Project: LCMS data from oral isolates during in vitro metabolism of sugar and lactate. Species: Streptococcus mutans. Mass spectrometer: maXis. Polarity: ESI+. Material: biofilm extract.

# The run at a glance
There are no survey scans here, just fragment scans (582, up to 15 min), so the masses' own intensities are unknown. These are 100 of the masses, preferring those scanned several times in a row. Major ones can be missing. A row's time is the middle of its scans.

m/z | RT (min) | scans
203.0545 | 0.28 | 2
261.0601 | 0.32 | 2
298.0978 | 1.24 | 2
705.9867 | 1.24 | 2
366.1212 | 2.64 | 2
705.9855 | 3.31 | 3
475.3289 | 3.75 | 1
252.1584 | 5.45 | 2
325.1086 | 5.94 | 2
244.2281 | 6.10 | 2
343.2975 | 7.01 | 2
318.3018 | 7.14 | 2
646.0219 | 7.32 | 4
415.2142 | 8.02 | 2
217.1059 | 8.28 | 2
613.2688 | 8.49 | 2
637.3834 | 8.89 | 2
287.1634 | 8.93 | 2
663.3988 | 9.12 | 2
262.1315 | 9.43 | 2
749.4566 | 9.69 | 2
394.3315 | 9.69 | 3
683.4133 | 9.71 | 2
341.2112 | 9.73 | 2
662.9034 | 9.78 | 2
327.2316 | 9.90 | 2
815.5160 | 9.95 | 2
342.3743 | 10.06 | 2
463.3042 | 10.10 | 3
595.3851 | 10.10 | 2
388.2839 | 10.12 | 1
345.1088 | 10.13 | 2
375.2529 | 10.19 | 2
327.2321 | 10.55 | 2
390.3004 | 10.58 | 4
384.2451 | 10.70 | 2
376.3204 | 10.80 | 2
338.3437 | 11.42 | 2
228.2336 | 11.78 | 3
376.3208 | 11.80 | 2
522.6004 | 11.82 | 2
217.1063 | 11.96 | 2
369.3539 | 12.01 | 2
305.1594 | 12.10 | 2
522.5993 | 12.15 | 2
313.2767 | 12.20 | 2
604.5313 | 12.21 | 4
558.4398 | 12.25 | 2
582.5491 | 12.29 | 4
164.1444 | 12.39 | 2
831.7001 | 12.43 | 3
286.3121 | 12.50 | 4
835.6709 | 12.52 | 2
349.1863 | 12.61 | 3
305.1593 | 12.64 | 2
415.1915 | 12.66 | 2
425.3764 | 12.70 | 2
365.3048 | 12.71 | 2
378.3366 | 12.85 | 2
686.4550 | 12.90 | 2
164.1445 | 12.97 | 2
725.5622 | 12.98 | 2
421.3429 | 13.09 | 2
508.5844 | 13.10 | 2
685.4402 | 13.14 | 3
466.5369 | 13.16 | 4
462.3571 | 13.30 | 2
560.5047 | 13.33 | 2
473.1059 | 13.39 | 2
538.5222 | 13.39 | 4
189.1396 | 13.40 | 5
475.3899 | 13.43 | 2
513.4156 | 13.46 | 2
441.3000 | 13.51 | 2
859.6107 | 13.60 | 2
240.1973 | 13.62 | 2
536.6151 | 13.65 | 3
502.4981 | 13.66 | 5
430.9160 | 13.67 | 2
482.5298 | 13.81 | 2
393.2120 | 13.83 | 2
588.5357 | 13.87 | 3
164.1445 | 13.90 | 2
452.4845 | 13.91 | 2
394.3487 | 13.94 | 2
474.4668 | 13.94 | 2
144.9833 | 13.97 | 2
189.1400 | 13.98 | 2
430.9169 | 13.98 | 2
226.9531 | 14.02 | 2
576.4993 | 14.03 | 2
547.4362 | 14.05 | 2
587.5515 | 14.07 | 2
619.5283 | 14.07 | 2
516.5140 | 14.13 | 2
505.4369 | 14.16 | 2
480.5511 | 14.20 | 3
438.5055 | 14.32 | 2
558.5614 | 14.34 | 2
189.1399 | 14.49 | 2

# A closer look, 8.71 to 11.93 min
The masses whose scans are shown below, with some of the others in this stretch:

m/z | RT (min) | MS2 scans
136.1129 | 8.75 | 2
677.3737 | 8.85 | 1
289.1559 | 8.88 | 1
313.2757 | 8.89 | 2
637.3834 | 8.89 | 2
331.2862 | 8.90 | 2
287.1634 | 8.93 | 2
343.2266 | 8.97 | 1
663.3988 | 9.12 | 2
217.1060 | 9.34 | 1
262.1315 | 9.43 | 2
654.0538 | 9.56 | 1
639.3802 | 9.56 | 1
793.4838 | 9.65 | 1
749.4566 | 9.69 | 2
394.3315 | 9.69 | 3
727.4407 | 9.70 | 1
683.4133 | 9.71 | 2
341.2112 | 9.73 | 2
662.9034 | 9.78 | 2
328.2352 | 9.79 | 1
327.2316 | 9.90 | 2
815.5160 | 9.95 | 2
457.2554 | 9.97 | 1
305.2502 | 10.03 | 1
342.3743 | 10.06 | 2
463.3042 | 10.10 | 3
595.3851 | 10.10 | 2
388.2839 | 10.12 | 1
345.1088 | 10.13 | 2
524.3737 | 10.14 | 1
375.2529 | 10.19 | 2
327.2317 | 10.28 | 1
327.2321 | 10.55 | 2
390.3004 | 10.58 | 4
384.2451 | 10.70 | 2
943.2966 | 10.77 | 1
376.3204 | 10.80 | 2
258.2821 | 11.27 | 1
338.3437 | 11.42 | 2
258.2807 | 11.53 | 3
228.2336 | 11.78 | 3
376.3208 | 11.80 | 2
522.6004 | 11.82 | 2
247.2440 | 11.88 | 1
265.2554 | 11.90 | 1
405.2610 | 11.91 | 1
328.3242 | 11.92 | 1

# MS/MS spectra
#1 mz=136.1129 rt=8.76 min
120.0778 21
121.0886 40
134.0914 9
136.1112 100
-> Composition C9H14N+; not identified further. Class: Pyridines and derivatives. A better scan would help confirm this.

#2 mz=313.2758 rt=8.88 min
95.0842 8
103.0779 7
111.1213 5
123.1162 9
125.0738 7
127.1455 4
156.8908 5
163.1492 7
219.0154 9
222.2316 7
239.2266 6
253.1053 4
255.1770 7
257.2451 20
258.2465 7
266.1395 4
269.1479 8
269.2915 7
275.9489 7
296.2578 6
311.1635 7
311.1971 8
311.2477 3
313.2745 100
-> Ion formula probably C19H37O3+.

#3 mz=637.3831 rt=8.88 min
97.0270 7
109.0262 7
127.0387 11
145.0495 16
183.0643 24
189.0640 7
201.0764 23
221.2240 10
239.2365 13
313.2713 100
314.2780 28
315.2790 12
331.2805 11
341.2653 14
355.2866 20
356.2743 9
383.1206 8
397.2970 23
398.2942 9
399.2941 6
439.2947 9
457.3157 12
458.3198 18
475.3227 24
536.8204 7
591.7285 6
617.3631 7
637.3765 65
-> Ion formula probably C31H57O13+.
Structure candidates for C31H56O13 [M+H]+, most likely first:
  COC(=O)CCCCCCCC=CCCCCCCCCOC1OC(CO)C(O)C(O)C1OC1OC(CO)C(O)C(O)C1O (0.15)
  COC(=O)CCCCCCCC=CCCCCCCC(C)OC1OC(CO)C(O)C(O)C1OC1OC(CO)C(O)C(O)C1O (0.09)
  other (0.76)
Fragment ions:
  637.3765 = precursor
  475.3227 = C25H47O8+
  457.3157 = C25H45O7+
  397.2970 = C23H41O5+
  383.1206 = C14H23O12+
  355.2866 = C21H39O4+
  341.2653 = C20H37O4+
  331.2805 = C19H39O4+
  313.2713 = C19H37O3+
  239.2365 = C16H31O+
  221.2240 = C16H29+
  201.0764 = C9H13O5+
  183.0643 = C9H11O4+
  145.0495 = C6H9O4+
  127.0387 = C6H7O3+
  97.0270 = C5H5O2+

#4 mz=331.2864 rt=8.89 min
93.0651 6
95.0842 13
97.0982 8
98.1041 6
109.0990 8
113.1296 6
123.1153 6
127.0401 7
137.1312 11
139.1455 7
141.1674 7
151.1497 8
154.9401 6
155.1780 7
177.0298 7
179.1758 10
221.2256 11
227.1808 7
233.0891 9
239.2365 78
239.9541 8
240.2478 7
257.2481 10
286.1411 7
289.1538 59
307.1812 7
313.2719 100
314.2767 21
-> C19H39O4+; most likely C19H38O4 as [M+H]+. No structure assigned.
Fragment ions:
  313.2719 = C19H37O3+
  257.2481 = C16H33O2+
  239.2365 = C16H31O+
  221.2256 = C16H29+
  155.1780 = C11H23+
  151.1497 = C11H19+
  137.1312 = C10H17+
  123.1153 = C9H15+
  95.0842 = C7H11+

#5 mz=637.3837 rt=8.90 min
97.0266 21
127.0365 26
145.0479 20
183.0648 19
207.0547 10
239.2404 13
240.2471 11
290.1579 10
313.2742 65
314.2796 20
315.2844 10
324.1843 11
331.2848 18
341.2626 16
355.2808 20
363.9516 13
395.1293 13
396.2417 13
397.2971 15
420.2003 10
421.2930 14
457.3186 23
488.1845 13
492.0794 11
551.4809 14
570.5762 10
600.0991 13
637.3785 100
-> Ion formula probably C31H57O13+.

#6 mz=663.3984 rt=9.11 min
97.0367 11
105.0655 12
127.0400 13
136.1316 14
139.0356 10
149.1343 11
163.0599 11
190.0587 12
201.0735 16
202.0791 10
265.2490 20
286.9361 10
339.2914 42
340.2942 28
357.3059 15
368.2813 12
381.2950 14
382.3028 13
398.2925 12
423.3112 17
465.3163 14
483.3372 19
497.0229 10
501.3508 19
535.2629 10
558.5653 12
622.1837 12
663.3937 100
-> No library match. No formula scored well. Losses from the precursor: C12H20O10 to 339.2914.

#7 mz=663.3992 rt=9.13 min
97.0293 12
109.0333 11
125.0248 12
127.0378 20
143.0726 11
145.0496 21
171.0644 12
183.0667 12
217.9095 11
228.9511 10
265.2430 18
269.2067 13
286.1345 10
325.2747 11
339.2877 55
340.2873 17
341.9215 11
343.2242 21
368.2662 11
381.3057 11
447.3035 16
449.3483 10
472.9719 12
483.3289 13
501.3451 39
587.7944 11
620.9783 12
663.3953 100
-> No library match. No formula scored well. Losses from the precursor: C6H10O5 to 501.3451, C6H12O6 to 483.3289, C12H20O10 to 339.2877.

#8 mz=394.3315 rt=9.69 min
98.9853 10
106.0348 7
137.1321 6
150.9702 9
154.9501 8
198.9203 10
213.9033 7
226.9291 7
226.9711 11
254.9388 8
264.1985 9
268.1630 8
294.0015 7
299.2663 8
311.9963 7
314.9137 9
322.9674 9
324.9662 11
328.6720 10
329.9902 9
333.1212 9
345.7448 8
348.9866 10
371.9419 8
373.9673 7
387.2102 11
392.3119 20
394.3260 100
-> Ion formula probably C22H45NNaO3+. Another ion of the same compound would help confirm this.

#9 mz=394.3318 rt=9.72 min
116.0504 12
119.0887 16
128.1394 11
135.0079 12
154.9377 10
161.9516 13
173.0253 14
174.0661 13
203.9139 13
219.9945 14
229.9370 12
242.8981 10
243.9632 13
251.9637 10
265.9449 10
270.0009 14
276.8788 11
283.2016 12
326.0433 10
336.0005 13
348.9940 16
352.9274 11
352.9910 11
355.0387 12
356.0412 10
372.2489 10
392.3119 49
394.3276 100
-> Ion formula probably C22H45NNaO3+. Another ion of the same compound would help confirm this. Much of the strong signal is not assigned to this ion.

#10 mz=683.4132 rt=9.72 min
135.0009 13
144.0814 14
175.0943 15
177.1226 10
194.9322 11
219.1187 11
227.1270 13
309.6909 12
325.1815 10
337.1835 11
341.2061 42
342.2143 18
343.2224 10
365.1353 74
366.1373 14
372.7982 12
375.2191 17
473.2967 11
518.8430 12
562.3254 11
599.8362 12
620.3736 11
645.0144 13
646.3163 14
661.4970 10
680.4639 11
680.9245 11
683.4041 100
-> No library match. No formula scored well.

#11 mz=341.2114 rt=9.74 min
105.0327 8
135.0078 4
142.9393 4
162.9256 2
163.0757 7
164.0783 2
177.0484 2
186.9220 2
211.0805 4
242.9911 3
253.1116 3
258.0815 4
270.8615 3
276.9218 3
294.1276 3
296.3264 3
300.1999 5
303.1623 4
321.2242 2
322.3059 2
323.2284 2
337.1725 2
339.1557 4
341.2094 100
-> Ion formula probably C22H29O3+. A better scan would help confirm this.

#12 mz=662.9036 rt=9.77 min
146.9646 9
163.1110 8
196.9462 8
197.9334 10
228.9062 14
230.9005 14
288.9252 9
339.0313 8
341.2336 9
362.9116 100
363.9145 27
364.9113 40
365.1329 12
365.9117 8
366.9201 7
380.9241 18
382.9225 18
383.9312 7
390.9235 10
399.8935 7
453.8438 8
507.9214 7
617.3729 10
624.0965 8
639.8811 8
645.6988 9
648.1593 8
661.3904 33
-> Likely inorganic or metal-containing ion. A better scan would help confirm this.

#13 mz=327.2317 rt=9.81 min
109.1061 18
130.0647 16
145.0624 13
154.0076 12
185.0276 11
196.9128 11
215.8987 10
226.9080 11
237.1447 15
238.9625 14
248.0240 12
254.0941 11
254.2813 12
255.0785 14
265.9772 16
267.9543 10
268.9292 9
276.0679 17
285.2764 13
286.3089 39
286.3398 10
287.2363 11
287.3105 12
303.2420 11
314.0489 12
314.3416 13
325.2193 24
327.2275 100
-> Ion formula probably C20H32NaO2+. Another ion of the same compound would help confirm this. Much of the strong signal is not assigned to this ion.

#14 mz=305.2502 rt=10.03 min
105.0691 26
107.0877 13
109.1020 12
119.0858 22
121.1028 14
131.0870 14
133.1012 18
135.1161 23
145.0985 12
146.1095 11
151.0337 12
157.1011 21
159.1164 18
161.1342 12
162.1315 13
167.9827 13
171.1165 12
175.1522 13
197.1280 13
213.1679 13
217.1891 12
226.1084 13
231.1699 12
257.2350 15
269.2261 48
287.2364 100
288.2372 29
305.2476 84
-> Composition C20H33O2+; not identified further.
Fragment ions:
  305.2476 = precursor
  287.2364 = C20H31O+
  269.2261 = C20H29+
  159.1164 = C12H15+
  157.1011 = C12H13+
  135.1161 = C10H15+
  133.1012 = C10H13+
  131.0870 = C10H11+
  121.1028 = C9H13+
  119.0858 = C9H11+
  109.1020 = C8H13+
  105.0691 = C8H9+

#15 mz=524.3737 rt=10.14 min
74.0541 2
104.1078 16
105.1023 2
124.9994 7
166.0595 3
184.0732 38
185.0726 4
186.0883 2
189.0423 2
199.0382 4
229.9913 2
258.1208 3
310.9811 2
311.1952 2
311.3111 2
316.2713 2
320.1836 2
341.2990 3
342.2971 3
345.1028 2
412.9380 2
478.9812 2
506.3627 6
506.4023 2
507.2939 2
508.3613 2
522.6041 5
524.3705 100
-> [M+H]+ of LPC 18:0, C26H54NO7P (rule-based lipid annotation).
Fragment ions:
  524.3705 = precursor
  506.3627 = C26H53NO6P+
  342.2971 = C20H40NO3+
  311.1952 = C14H32O5P+
  186.0883 = C5H17NO4P+
  124.9994 = C2H6O4P+
  104.1078 = C5H14NO+

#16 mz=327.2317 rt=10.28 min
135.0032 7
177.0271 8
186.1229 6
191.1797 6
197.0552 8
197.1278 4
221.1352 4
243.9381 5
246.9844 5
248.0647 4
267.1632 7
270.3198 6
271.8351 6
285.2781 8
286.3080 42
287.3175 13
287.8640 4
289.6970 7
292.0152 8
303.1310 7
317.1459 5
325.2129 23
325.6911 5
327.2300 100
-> Ion formula probably C20H32NaO2+. Another ion of the same compound would help confirm this.

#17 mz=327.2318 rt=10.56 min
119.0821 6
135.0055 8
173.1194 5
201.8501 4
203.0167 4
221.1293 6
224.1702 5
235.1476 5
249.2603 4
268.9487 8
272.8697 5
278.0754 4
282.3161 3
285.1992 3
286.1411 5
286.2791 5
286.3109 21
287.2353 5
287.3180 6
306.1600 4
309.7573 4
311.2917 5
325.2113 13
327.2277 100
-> Composition C20H32NaO2+; not identified further. Another ion of the same compound would help confirm this.

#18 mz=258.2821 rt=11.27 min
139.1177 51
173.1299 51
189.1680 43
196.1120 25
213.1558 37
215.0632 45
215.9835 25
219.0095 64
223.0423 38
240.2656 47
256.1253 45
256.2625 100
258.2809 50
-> Ion formula probably C16H36NO+. A better scan would help confirm this. Much of the strong signal is not assigned to this ion.

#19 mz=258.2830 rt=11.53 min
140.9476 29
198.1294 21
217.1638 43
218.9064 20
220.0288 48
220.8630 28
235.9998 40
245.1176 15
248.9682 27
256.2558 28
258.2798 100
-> Ion formula probably C16H36NO+. A better scan would help confirm this. Much of the strong signal is not assigned to this ion.

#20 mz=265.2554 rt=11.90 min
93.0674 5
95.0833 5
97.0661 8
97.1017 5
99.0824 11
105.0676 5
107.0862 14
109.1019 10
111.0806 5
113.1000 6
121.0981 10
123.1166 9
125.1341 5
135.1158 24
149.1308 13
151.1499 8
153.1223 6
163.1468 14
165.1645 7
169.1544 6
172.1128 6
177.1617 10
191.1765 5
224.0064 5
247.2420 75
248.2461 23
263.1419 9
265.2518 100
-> Composition C18H33O+; not identified further.
Fragment ions:
  265.2518 = precursor
  247.2420 = C18H31+
  177.1617 = C13H21+
  165.1645 = C12H21+
  163.1468 = C12H19+
  149.1308 = C11H17+
  135.1158 = C10H15+
  125.1341 = C9H17+
  123.1166 = C9H15+
  111.0806 = C7H11O+
  109.1019 = C8H13+
  107.0862 = C8H11+
  97.1017 = C7H13+
  97.0661 = C6H9O+

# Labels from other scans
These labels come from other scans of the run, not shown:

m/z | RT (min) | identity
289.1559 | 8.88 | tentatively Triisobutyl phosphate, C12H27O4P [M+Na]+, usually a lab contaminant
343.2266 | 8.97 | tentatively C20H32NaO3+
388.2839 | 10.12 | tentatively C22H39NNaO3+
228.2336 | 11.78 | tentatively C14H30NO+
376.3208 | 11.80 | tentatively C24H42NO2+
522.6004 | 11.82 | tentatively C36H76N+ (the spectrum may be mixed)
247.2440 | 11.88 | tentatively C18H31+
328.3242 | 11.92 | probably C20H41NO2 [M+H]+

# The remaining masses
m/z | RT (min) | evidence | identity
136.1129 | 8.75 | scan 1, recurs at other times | probably C9H14N+ (perhaps background, or a peak's tail)
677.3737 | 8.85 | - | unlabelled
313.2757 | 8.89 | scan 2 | tentatively C19H37O3+
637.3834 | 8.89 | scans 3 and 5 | tentatively C31H57O13+
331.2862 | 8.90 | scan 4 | probably C19H38O4 [M+H]+
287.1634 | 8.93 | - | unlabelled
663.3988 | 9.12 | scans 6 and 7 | unlabelled
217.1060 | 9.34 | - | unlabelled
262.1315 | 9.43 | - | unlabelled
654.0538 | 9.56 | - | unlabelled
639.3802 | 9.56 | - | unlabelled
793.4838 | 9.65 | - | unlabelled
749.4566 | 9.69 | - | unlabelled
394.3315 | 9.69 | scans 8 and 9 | tentatively C22H45NNaO3+
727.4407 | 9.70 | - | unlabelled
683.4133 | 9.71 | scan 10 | unlabelled
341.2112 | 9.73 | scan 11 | tentatively C22H29O3+
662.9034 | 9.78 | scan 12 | probably an inorganic or metal-containing ion
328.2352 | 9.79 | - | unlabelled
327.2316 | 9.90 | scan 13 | tentatively C20H32NaO2+ (the spectrum may be mixed)
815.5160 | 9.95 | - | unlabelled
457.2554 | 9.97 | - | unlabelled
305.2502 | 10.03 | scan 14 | C20H33O2+
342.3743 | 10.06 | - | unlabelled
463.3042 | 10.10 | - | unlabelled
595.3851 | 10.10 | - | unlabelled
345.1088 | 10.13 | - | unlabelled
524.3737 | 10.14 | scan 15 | LPC 18:0, C26H54NO7P [M+H]+
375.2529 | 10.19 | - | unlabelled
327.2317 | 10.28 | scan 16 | tentatively C20H32NaO2+
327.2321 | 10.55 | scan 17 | probably C20H32NaO2+
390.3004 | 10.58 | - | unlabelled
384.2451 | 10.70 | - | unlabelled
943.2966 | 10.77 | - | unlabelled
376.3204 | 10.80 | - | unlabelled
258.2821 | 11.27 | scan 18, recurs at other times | tentatively C16H36NO+ (the spectrum may be mixed) (perhaps background, or a peak's tail)
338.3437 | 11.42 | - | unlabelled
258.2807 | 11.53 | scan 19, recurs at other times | tentatively C16H36NO+ (the spectrum may be mixed) (perhaps background, or a peak's tail)
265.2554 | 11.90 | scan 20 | C18H33O+
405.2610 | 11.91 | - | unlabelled